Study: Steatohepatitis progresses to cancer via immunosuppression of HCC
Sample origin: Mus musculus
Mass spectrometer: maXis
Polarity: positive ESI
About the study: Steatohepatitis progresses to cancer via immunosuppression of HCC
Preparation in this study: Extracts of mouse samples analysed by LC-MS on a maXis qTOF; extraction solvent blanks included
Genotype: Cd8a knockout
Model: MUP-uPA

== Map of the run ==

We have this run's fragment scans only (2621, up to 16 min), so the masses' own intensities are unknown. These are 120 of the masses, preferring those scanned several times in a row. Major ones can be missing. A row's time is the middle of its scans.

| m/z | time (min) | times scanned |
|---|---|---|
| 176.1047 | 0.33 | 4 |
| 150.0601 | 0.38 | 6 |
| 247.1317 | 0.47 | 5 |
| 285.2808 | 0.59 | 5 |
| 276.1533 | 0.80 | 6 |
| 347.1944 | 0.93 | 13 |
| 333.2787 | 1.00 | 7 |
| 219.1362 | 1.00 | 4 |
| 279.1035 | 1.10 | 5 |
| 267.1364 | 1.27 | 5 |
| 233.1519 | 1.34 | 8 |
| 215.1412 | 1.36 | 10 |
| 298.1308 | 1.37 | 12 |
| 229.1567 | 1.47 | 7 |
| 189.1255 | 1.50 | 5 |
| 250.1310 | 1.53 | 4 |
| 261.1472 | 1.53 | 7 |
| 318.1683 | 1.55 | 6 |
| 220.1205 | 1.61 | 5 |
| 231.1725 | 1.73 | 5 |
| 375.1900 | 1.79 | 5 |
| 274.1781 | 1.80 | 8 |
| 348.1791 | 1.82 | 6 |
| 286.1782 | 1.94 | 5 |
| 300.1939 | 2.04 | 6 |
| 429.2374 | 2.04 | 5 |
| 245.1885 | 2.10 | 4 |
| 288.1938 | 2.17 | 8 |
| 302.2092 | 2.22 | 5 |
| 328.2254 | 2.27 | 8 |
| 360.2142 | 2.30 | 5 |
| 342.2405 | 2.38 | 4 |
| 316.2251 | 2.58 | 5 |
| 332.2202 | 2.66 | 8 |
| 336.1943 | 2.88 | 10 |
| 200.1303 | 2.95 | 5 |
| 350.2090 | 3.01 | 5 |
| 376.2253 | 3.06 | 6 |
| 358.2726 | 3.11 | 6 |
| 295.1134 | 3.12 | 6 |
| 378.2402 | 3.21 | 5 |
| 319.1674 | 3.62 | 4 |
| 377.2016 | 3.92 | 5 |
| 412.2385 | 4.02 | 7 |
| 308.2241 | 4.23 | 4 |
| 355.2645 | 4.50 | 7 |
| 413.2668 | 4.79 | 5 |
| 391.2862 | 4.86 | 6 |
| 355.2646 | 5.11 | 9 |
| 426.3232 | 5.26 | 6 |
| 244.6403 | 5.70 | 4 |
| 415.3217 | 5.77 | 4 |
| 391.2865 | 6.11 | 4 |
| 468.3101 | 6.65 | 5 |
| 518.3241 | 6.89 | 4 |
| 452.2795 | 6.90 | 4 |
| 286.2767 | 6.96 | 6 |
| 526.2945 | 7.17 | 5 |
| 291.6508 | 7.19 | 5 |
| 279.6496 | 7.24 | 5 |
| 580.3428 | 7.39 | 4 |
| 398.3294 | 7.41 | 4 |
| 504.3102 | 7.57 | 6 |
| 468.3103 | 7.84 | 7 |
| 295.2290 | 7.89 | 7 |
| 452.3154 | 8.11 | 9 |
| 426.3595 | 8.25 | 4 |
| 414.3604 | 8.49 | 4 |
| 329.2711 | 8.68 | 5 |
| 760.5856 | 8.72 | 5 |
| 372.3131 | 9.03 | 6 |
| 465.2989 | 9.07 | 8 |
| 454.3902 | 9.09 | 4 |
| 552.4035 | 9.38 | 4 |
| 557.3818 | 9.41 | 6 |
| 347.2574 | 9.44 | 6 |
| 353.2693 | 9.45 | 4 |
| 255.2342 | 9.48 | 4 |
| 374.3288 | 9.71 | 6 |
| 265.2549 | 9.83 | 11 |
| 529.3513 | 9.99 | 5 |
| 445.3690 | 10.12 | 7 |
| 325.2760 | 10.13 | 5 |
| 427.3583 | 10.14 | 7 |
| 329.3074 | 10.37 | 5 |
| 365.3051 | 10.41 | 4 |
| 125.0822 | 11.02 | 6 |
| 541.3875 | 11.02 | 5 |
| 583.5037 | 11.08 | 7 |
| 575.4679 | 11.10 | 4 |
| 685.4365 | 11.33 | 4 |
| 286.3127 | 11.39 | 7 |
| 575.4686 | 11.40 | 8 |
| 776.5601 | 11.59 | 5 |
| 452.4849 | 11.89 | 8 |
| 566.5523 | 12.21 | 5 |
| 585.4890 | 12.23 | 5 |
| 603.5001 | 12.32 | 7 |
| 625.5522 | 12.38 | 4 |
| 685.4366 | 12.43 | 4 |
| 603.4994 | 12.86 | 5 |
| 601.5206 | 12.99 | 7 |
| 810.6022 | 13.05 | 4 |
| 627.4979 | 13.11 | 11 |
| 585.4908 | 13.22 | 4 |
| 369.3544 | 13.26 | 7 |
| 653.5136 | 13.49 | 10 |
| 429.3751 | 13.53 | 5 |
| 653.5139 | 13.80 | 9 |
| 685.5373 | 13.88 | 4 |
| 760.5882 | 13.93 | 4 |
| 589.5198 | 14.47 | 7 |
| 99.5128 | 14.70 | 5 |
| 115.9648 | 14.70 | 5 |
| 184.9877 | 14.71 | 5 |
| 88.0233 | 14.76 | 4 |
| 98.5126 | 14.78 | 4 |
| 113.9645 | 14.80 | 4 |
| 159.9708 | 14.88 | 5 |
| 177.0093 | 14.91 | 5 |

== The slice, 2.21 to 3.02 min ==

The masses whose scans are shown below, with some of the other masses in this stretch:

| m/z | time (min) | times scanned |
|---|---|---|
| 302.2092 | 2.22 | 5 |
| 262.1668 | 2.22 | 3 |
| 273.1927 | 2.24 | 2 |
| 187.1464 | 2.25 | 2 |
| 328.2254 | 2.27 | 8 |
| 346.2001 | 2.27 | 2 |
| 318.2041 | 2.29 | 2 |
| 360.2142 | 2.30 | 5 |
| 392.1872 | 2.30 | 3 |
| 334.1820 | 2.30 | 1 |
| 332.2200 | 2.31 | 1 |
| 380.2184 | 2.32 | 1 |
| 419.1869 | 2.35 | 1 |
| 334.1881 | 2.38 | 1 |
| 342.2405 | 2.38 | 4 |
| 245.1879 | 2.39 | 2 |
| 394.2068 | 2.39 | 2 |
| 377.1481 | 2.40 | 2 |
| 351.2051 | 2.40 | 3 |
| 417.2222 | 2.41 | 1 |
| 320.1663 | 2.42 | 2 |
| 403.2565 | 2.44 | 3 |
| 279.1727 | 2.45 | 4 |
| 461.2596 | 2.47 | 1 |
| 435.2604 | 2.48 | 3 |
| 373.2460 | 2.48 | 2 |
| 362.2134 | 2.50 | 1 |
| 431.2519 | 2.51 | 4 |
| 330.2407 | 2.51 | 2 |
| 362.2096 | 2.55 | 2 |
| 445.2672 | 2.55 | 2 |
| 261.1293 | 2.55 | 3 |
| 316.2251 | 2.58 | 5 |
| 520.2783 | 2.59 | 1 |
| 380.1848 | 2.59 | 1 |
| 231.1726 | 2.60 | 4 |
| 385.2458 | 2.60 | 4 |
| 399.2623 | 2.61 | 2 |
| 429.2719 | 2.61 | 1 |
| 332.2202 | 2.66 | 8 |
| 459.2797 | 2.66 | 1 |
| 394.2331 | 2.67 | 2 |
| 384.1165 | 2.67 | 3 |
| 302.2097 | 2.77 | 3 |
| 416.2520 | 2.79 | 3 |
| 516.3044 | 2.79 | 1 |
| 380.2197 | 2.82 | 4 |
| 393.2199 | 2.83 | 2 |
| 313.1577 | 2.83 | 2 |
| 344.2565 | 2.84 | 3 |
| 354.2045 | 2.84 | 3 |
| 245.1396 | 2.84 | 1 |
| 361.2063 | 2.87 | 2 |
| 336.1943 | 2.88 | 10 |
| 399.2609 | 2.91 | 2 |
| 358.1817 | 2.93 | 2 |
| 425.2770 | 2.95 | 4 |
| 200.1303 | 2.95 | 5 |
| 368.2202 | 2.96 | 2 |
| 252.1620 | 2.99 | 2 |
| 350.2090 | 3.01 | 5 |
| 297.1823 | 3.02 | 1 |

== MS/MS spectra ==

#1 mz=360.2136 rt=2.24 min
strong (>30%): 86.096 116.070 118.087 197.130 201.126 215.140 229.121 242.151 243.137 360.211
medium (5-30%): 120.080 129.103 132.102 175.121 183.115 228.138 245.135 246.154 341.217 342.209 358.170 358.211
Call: Ion C16H30N3O6+, likely [M+H]+ of C16H29N3O6; structure open. A better scan would help confirm this. Estimated probability 0.90.
Assigned peaks: 86.096 = C5H12N+ | 116.070 = C5H10NO2+ | 118.087 = C5H12NO2+ | 120.080 = C8H10N+ | 129.103 = C6H13N2O+ | 132.102 = C6H14NO2+ | 183.115 = C9H15N2O2+ | 197.130 = C10H17N2O2+ | 201.126 = C9H17N2O3+ | 215.140 = C10H19N2O3+ | 228.138 = C15H18NO+ | 229.121 = C10H17N2O4+ | 242.151 = C11H20N3O3+ | 360.211 = C16H30N3O6+ precursor

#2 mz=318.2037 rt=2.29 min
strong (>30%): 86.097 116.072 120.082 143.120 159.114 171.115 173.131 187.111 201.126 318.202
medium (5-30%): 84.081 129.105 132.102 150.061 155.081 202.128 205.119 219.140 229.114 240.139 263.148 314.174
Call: Best ion formula, uncertain: C14H28N3O5+. A better scan would help confirm this. Estimated probability 0.83.
Possible structures for C14H27N3O5 [M+H]+ (probability): Ser-Ile-Val, CCC(C)C(NC(=O)C(N)CO)C(=O)NC(C(=O)O)C(C)C (15%) | Leu-Ser-Val, CC(C)CC(N)C(=O)NC(CO)C(=O)NC(C(=O)O)C(C)C (7%) | Ile-Ser-Val, CCC(C)C(N)C(=O)NC(CO)C(=O)NC(C(=O)O)C(C)C (7%) | Ser-Leu-Val, CC(C)CC(NC(=O)C(N)CO)C(=O)NC(C(=O)O)C(C)C (5%) | none of these (66%)
Assigned peaks: 84.081 = C5H10N+ | 86.097 = C5H12N+ | 116.072 = C5H10NO2+ | 120.082 = C8H10N+ | 132.102 = C6H14NO2+ | 143.120 = C7H15N2O+ | 155.081 = C7H11N2O2+ | 159.114 = C7H15N2O2+ | 201.126 = C9H17N2O3+ | 205.119 = C8H17N2O4+ | 318.202 = C14H28N3O5+ precursor

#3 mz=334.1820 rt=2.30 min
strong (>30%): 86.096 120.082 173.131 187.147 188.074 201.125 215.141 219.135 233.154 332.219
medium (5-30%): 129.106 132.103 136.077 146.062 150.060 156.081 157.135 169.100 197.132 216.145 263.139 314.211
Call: Ion C14H28N3O4S+, likely [M+H]+ of C14H27N3O4S; structure open. A better scan would help confirm this. Estimated probability 0.88.
Assigned peaks: 86.096 = C5H12N+ | 120.082 = C8H10N+ | 132.103 = C6H14NO2+ | 136.077 = C8H10NO+ | 146.062 = C9H8NO+ | 156.081 = C11H10N+ | 157.135 = C8H17N2O+ | 169.100 = C13H13+ | 188.074 = C8H14NO2S+ | 201.125 = C9H17N2O3+ | 215.141 = C10H19N2O3+ | 219.135 = C9H19N2O4+

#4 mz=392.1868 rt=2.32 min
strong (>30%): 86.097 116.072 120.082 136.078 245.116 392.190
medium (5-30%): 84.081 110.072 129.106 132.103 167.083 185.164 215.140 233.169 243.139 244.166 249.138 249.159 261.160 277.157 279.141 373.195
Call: Best ion formula, uncertain: C16H30N3O6S+. Estimated probability 0.56.
Assigned peaks: 84.081 = C5H10N+ | 86.097 = C5H12N+ | 110.072 = C5H8N3+ | 116.072 = C5H10NO2+ | 120.082 = C8H10N+ | 132.103 = C6H14NO2+ | 167.083 = C8H11N2O2+ | 185.164 = C10H21N2O+ | 215.140 = C10H19N2O3+ | 233.169 = C11H25N2OS+ | 244.166 = C11H22N3O3+ | 249.159 = C14H21N2O2+ | 261.160 = C15H21N2O2+ | 392.190 = C16H30N3O6S+ precursor

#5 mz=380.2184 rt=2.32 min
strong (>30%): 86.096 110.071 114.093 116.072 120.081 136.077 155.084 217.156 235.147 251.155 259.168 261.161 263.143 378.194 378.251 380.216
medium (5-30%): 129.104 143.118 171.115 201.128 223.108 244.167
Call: Best ion formula, uncertain: C19H30N3O5+. A better scan would help confirm this. Estimated probability 0.80.
Possible structures for C19H29N3O5 [M+H]+ (probability): Leu-Phe-Thr, CC(C)CC(N)C(=O)NC(Cc1ccccc1)C(=O)NC(C(=O)O)C(C)O (5%) | Phe-Ile-Thr, CCC(C)C(NC(=O)C(N)Cc1ccccc1)C(=O)NC(C(=O)O)C(C)O (5%) | Phe-Leu-Thr, CC(C)CC(NC(=O)C(N)Cc1ccccc1)C(=O)NC(C(=O)O)C(C)O (4%) | Ile-Phe-Thr, CCC(C)C(N)C(=O)NC(Cc1ccccc1)C(=O)NC(C(=O)O)C(C)O (3%) | none of these (83%)
Assigned peaks: 86.096 = C5H12N+ | 110.071 = C5H8N3+ | 114.093 = C6H12NO+ | 116.072 = C5H10NO2+ | 120.081 = C8H10N+ | 129.104 = C6H13N2O+ | 136.077 = C8H10NO+ | 143.118 = C7H15N2O+ | 171.115 = C8H15N2O2+ | 201.128 = C14H17O+ | 217.156 = C10H21N2O3+ | 223.108 = C11H15N2O3+ | 244.167 = C11H22N3O3+ | 251.155 = C17H19N2+ | 261.161 = C15H21N2O2+ | 380.216 = C19H30N3O5+ precursor

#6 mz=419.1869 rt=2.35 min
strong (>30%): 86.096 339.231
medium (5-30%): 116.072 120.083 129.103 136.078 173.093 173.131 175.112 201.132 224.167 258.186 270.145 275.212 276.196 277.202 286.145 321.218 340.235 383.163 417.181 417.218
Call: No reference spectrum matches. Formula candidates: C18H31N2O7S+ 0.08. Precursor loses SO3 to 339.231. Low-mass fragments fit 116.072 C5H10NO2+, 86.096 C5H12N+.

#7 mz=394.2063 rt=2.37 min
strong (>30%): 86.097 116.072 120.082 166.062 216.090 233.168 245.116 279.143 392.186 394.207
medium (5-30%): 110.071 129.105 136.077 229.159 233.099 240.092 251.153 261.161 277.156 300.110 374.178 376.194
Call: Best ion formula, uncertain: C18H28N5O5+. A better scan would help confirm this. Estimated probability 0.72.
Assigned peaks: 86.097 = C5H12N+ | 110.071 = C5H8N3+ | 116.072 = C5H10NO2+ | 120.082 = C8H10N+ | 136.077 = C8H10NO+ | 166.062 = C7H8N3O2+ | 251.153 = C17H19N2+ | 261.161 = C15H21N2O2+ | 277.156 = C15H21N2O3+ | 394.207 = C18H28N5O5+ precursor

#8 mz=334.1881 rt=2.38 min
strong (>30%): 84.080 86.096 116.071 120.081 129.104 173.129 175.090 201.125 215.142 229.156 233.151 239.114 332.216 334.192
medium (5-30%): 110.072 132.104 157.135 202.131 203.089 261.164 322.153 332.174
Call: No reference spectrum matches. Formula: undetermined. Low-mass fragments fit 120.081 C8H10N+, 116.071 C5H10NO2+, 86.096 C5H12N+, 84.080 C5H10N+.

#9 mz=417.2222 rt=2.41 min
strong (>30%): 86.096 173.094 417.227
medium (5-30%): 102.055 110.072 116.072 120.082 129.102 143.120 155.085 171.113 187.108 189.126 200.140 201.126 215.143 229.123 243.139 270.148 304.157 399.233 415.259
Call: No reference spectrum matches. Formula candidates: C23H33N2O3S+ 0.12. Low-mass fragments fit 120.082 C8H10N+, 116.072 C5H10NO2+, 102.055 C4H8NO2+, 86.096 C5H12N+.

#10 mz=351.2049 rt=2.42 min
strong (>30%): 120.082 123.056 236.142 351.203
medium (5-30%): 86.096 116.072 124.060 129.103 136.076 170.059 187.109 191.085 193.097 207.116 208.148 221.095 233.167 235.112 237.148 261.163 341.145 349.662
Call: Best ion formula, uncertain: C17H27N4O4+. Estimated probability 0.54.
Assigned peaks: 86.096 = C5H12N+ | 116.072 = C5H10NO2+ | 120.082 = C8H10N+ | 123.056 = C6H7N2O+ | 129.103 = C6H13N2O+ | 136.076 = C8H10NO+ | 187.109 = C8H15N2O3+ | 191.085 = C15H11+ | 193.097 = C10H13N2O2+ | 233.167 = C14H21N2O+ | 351.203 = C17H27N4O4+ precursor

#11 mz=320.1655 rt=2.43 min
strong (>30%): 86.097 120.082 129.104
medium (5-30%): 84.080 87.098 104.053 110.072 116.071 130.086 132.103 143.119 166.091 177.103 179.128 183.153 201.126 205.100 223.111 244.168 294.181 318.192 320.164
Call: Ion C13H26N3O4S+, likely [M+H]+ of C13H25N3O4S; structure open. A better scan would help confirm this. Estimated probability 0.90.
Assigned peaks: 84.080 = C5H10N+ | 86.097 = C5H12N+ | 104.053 = C4H10NS+ | 110.072 = C5H8N3+ | 116.071 = C5H10NO2+ | 120.082 = C8H10N+ | 130.086 = C6H12NO2+ | 132.103 = C6H14NO2+ | 143.119 = C7H15N2O+ | 166.091 = C6H16NO2S+ | 177.103 = C10H13N2O+ | 179.128 = C8H19O4+ | 223.111 = C8H19N2O3S+ (C5H7NO lost) | 320.164 = C13H26N3O4S+ precursor

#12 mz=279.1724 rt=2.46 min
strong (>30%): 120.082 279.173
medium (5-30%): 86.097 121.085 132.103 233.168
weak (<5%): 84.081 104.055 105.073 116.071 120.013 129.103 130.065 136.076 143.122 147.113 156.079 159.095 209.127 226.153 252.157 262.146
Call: Tentatively H-Phe-Leu-OH, CC(C)CC(NC(=O)C(N)Cc1ccccc1)C(=O)O or a related isomer (C15H22N2O3, [M+H]+). Estimated probability 0.54. Likely class: Carboxylic acids and derivatives.
Assigned peaks: 86.097 = C5H12N+ | 120.082 = C8H10N+ | 132.103 = C6H14NO2+ | 233.168 = C14H21N2O+ (CH2O2 lost) | 279.173 = C15H23N2O3+ precursor

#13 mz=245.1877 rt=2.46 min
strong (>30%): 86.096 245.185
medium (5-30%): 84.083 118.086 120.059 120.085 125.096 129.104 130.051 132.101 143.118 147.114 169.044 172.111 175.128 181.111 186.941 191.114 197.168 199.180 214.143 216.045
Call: Ion C12H25N2O3+, likely [M+H]+ of C12H24N2O3; structure open. Estimated probability 0.81. Likely class: Carboxylic acids and derivatives.
Possible structures for C12H24N2O3 [M+H]+ (probability): Leucylleucine, CC(C)CC(N)C(=O)NC(CC(C)C)C(=O)O (10%) | H-Leu-Ile-OH, CCC(C)C(NC(=O)C(N)CC(C)C)C(=O)O (4%) | none of these (86%)
Assigned peaks: 86.096 = C5H12N+ | 118.086 = C5H12NO2+ | 125.096 = C8H13O+ | 129.104 = C6H13N2O+ | 130.051 = C5H8NO3+ | 132.101 = C6H14NO2+ | 143.118 = C7H15N2O+ | 147.114 = C6H15N2O2+ (C6H10O lost) | 199.180 = C11H23N2O+ (CH2O2 lost) | 214.143 = C11H20NO3+ (CH5N lost) | 245.185 = C12H25N2O3+ precursor

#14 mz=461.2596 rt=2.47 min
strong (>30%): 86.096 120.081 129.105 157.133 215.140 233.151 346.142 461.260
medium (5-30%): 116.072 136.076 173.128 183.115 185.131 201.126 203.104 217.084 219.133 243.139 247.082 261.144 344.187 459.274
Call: Best ion formula, uncertain: C20H37N4O8+. A better scan would help confirm this. Estimated probability 0.72.
Assigned peaks: 86.096 = C5H12N+ | 116.072 = C5H10NO2+ | 120.081 = C8H10N+ | 136.076 = C8H10NO+ | 157.133 = C8H17N2O+ | 173.128 = C8H17N2O2+ | 183.115 = C9H15N2O2+ | 185.131 = C14H17+ | 201.126 = C9H17N2O3+ | 203.104 = C8H15N2O4+ | 215.140 = C10H19N2O3+ | 217.084 = C8H13N2O5+ | 219.133 = C9H19N2O4+ | 233.151 = C10H21N2O4+ | 243.139 = C16H19O2+ | 261.144 = C11H21N2O5+ | 461.260 = C20H37N4O8+ precursor

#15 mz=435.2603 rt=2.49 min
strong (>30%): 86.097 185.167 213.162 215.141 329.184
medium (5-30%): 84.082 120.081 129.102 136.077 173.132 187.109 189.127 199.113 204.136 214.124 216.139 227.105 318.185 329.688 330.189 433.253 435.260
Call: Best ion formula, uncertain: C22H35N4O5+. A better scan would help confirm this. Estimated probability 0.65.
Assigned peaks: 84.082 = C5H10N+ | 86.097 = C5H12N+ | 120.081 = C8H10N+ | 129.102 = C6H13N2O+ | 136.077 = C8H10NO+ | 173.132 = C13H17+ | 185.167 = C10H21N2O+ | 187.109 = C8H15N2O3+ | 189.127 = C13H17O+ | 199.113 = C14H15O+ | 213.162 = C11H21N2O2+ | 214.124 = C14H16NO+ | 215.141 = C10H19N2O3+ | 216.139 = C14H18NO+ | 227.105 = C10H15N2O4+ | 435.260 = C22H35N4O5+ precursor

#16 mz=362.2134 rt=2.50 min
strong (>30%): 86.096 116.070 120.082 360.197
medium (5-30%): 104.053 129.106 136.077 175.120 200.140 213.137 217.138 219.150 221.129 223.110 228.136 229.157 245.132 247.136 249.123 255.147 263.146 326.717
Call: Best ion formula, uncertain: C16H32N3O4S+. The call may need more than this one scan. Estimated probability 0.60.
Assigned peaks: 86.096 = C5H12N+ | 104.053 = C4H10NS+ | 116.070 = C5H10NO2+ | 120.082 = C8H10N+ | 136.077 = C8H10NO+ | 200.140 = C9H18N3O2+ | 217.138 = C10H21N2OS+ | 219.150 = C13H19N2O+ | 223.110 = C8H19N2O3S+ | 229.157 = C11H21N2O3+ | 245.132 = C11H21N2O2S+ | 247.136 = C12H23O3S+

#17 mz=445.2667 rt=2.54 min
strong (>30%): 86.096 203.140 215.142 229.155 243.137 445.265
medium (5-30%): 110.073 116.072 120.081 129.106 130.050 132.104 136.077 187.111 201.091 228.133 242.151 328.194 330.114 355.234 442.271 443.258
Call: Ion C20H37N4O7+, likely [M+H]+ of C20H36N4O7; structure open. Estimated probability 0.85.
Assigned peaks: 86.096 = C5H12N+ | 116.072 = C5H10NO2+ | 120.081 = C8H10N+ | 130.050 = C5H8NO3+ | 132.104 = C6H14NO2+ | 136.077 = C8H10NO+ | 187.111 = C13H15O+ | 201.091 = C13H13O2+ | 203.140 = C9H19N2O3+ | 228.133 = C10H18N3O3+ | 229.155 = C11H21N2O3+ | 242.151 = C11H20N3O3+ | 355.234 = C17H31N4O4+ (C3H6O3 lost)

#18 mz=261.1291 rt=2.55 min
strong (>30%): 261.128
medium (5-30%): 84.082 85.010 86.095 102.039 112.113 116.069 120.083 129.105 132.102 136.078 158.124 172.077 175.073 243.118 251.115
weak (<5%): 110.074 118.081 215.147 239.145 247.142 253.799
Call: Ion C11H21N2O3S+, likely [M+H]+ of C11H20N2O3S; structure open. A better scan would help confirm this. Estimated probability 0.73.
Assigned peaks: 84.082 = C5H10N+ | 85.010 = C4H5S+ | 86.095 = C5H12N+ | 102.039 = C4H8NS+ | 112.113 = C7H14N+ | 120.083 = C5H14NS+ | 132.102 = C6H14NO2+ | 243.118 = C11H19N2O2S+ (H2O lost) | 261.128 = C11H21N2O3S+ precursor

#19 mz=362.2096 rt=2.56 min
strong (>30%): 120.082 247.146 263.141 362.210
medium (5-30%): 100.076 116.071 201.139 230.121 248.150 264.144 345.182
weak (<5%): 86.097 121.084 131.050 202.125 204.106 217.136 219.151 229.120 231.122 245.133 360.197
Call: Tentatively Val-Phe-Pro, CC(C)C(N)C(=O)NC(Cc1ccccc1)C(=O)N1CCCC1C(=O)O or a related isomer (C19H27N3O4, [M+H]+). Estimated probability 0.52. Likely class: Carboxylic acids and derivatives.
Assigned peaks: 86.097 = C5H12N+ | 100.076 = C5H10NO+ | 116.071 = C5H10NO2+ | 120.082 = C8H10N+ | 201.139 = C13H17N2+ | 202.125 = C13H16NO+ | 229.120 = C10H17N2O4+ | 247.146 = C14H19N2O2+ | 263.141 = C14H19N2O3+ (C5H9NO lost) | 345.182 = C19H25N2O4+ (NH3 lost) | 362.210 = C19H28N3O4+ precursor

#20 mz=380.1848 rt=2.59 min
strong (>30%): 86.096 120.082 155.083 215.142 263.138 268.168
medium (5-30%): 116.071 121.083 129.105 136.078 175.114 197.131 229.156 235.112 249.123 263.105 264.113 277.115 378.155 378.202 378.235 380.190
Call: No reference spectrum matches. Formula: undetermined. Low-mass fragments fit 120.082 C8H10N+, 116.071 C5H10NO2+, 86.096 C5H12N+.

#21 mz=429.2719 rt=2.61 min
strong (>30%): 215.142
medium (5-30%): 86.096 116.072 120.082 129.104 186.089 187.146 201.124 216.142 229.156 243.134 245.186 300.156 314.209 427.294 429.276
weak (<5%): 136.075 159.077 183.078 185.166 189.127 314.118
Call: Composition C20H37N4O6+; not identified further. A better scan would help confirm this. Estimated probability 0.96.
Assigned peaks: 86.096 = C5H12N+ | 116.072 = C5H10NO2+ | 120.082 = C8H10N+ | 129.104 = C6H13N2O+ | 136.075 = C8H10NO+ | 159.077 = C6H11N2O3+ | 183.078 = C8H11N2O3+ | 185.166 = C10H21N2O+ | 186.089 = C7H12N3O3+ | 187.146 = C9H19N2O2+ | 189.127 = C13H17O+ | 201.124 = C9H17N2O3+ | 229.156 = C11H21N2O3+ | 243.134 = C11H19N2O4+ | 245.186 = C12H25N2O3+ | 300.156 = C13H22N3O5+ | 314.209 = C15H28N3O4+ | 429.276 = C20H37N4O6+ precursor

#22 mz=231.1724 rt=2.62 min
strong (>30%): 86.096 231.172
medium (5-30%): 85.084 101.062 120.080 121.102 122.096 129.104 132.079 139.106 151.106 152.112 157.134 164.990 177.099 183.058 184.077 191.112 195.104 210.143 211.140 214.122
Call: Best ion formula, uncertain: C11H23N2O3+. A better scan would help confirm this.

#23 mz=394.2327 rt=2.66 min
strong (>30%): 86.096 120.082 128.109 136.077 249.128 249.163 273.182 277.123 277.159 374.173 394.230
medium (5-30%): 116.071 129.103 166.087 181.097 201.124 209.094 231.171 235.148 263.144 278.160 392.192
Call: Composition C20H32N3O5+; not identified further. A better scan would help confirm this. Estimated probability 0.92.
Possible structures for C20H31N3O5 [M+H]+ (probability): Tyr-Val-Leu, CC(C)CC(NC(=O)C(NC(=O)C(N)Cc1ccc(O)cc1)C(C)C)C(=O)O (15%) | Tyr-Leu-Val, CC(C)CC(NC(=O)C(N)Cc1ccc(O)cc1)C(=O)NC(C(=O)O)C(C)C (7%) | Tyr-Val-Ile, CCC(C)C(NC(=O)C(NC(=O)C(N)Cc1ccc(O)cc1)C(C)C)C(=O)O (6%) | Val-Tyr-Ile, CCC(C)C(NC(=O)C(Cc1ccc(O)cc1)NC(=O)C(N)C(C)C)C(=O)O (3%) | none of these (69%)
Assigned peaks: 86.096 = C5H12N+ | 116.071 = C5H10NO2+ | 120.082 = C8H10N+ | 129.103 = C6H13N2O+ | 136.077 = C8H10NO+ | 166.087 = C9H12NO2+ | 181.097 = C9H13N2O2+ | 201.124 = C9H17N2O3+ | 209.094 = C10H13N2O3+ | 231.171 = C11H23N2O3+ | 235.148 = C18H19+ | 249.128 = C18H17O+ | 263.144 = C19H19O+ | 273.182 = C13H25N2O4+ | 394.230 = C20H32N3O5+ precursor

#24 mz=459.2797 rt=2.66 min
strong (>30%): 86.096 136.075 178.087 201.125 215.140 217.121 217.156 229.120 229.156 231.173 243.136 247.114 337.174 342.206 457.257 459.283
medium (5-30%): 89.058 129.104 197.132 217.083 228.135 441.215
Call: Best ion formula, uncertain: C21H39N4O7+. A better scan would help confirm this. Estimated probability 0.68.
Assigned peaks: 86.096 = C5H12N+ | 129.104 = C6H13N2O+ | 136.075 = C8H10NO+ | 178.087 = C10H12NO2+ | 197.132 = C15H17+ | 201.125 = C9H17N2O3+ | 215.140 = C10H19N2O3+ | 217.083 = C8H13N2O5+ | 217.156 = C10H21N2O3+ | 228.135 = C10H18N3O3+ | 229.120 = C10H17N2O4+ | 229.156 = C11H21N2O3+ | 231.173 = C11H23N2O3+ | 243.136 = C11H19N2O4+ | 247.114 = C18H15O+ | 337.174 = C12H25N4O7+ | 459.283 = C21H39N4O7+ precursor

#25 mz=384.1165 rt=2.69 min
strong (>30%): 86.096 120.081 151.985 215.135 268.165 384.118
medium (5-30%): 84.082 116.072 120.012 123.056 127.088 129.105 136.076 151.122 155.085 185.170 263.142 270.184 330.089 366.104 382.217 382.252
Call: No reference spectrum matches. Formula candidates: C16H23N3O4PS+ 0.13. Precursor loses H2O to 366.104. Low-mass fragments fit 120.081 C8H10N+, 116.072 C5H10NO2+, 86.096 C5H12N+, 84.082 C5H10N+.

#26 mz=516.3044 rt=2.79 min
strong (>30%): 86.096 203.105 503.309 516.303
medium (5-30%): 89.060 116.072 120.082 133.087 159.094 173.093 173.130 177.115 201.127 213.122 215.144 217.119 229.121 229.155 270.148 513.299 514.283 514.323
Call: Ion C23H42N5O8+, likely [M+H]+ of C23H41N5O8; structure open. Estimated probability 0.91. Likely class: Polypeptides. A better scan would help confirm this.
Assigned peaks: 86.096 = C5H12N+ | 89.060 = C4H9O2+ | 116.072 = C5H10NO2+ | 120.082 = C8H10N+ | 133.087 = C6H13O3+ | 173.093 = C7H13N2O3+ | 173.130 = C8H17N2O2+ | 177.115 = C9H13N4+ | 201.127 = C14H17O+ | 215.144 = C15H19O+ | 217.119 = C9H17N2O4+ | 229.155 = C11H21N2O3+ | 516.303 = C23H42N5O8+ precursor

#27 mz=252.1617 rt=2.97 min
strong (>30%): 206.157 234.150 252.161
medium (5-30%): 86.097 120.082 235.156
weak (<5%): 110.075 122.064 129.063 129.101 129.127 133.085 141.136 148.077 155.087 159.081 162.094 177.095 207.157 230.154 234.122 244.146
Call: Ion C14H22NO3+, likely [M+H]+ of C14H21NO3; structure open. Estimated probability 0.80.
Assigned peaks: 86.097 = C5H12N+ | 120.082 = C8H10N+ | 129.127 = C8H17O+ | 148.077 = C9H10NO+ | 155.087 = C12H11+ | 159.081 = C11H11O+ | 234.150 = C14H20NO2+ (H2O lost) | 252.161 = C14H22NO3+ precursor

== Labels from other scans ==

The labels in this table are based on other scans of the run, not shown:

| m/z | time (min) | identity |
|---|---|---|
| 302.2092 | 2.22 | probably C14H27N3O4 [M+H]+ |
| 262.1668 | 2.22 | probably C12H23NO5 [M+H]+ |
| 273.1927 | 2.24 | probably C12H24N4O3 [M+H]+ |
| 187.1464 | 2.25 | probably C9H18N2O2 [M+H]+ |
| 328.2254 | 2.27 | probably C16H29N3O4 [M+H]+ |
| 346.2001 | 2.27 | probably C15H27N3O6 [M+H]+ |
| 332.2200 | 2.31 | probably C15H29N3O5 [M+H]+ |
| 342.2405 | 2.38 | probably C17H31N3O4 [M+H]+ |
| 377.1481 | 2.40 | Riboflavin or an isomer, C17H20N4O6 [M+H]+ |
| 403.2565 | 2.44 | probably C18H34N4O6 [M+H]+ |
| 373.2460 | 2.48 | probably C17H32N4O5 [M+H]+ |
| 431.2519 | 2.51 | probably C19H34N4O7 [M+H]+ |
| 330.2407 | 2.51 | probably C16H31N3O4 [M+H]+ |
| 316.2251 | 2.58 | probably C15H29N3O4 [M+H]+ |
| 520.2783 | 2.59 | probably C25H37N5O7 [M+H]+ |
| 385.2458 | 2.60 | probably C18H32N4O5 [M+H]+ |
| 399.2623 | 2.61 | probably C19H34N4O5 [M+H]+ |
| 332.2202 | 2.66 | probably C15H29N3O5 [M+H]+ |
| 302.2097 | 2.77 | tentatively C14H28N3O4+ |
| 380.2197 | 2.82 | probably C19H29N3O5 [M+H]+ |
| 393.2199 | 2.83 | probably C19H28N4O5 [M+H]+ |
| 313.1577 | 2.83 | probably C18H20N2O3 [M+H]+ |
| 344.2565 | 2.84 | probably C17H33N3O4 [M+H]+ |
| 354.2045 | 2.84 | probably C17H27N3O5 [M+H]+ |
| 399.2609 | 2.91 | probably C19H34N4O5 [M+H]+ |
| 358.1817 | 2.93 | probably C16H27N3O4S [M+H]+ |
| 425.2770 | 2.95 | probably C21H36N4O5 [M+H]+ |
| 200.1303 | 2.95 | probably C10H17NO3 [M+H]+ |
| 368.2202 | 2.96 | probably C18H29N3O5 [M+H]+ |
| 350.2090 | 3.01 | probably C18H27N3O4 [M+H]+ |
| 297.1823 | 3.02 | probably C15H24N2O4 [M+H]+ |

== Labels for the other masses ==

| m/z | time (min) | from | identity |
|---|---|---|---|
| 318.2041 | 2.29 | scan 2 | tentatively C14H28N3O5+ |
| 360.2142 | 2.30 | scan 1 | probably C16H29N3O6 [M+H]+ |
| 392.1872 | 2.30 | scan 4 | tentatively C16H30N3O6S+ |
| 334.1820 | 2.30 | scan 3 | probably C14H27N3O4S [M+H]+ |
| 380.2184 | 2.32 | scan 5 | tentatively C19H30N3O5+ |
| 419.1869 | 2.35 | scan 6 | unassigned |
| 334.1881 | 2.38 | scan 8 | unassigned |
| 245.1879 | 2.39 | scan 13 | probably C12H24N2O3 [M+H]+ |
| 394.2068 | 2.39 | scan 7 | tentatively C18H28N5O5+ |
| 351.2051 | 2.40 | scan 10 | tentatively C17H27N4O4+ |
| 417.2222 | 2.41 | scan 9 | unassigned |
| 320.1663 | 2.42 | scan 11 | probably C13H25N3O4S [M+H]+ |
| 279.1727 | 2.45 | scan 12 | tentatively H-Phe-Leu-OH or an isomer, C15H22N2O3 [M+H]+ |
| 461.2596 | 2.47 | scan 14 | tentatively C20H37N4O8+ |
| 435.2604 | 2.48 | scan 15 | tentatively C22H35N4O5+ |
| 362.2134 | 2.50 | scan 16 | tentatively C16H32N3O4S+ |
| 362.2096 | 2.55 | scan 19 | tentatively Val-Phe-Pro or an isomer, C19H27N3O4 [M+H]+ |
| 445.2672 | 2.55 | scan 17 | probably C20H36N4O7 [M+H]+ |
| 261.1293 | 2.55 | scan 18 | probably C11H20N2O3S [M+H]+ |
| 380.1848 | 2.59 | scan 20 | unassigned |
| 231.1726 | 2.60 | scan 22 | tentatively C11H23N2O3+ |
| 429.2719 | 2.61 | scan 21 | probably C20H37N4O6+ |
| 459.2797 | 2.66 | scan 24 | tentatively C21H39N4O7+ |
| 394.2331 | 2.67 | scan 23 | probably C20H32N3O5+ |
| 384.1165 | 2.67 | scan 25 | unassigned |
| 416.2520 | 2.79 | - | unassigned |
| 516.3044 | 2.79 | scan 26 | probably C23H41N5O8 [M+H]+ |
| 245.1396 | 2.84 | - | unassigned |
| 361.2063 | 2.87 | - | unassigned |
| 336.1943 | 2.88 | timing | probably [M+H-H2O]+ of the molecule that gives 354.2045 (C17H27N3O5) |
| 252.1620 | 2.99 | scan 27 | probably C14H21NO3 [M+H]+ |

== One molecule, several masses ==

- At 2.84 min, 2 masses probably come from one molecule, C17H27N3O5: 354.2045 [M+H]+ and 336.1943 [M+H-H2O]+.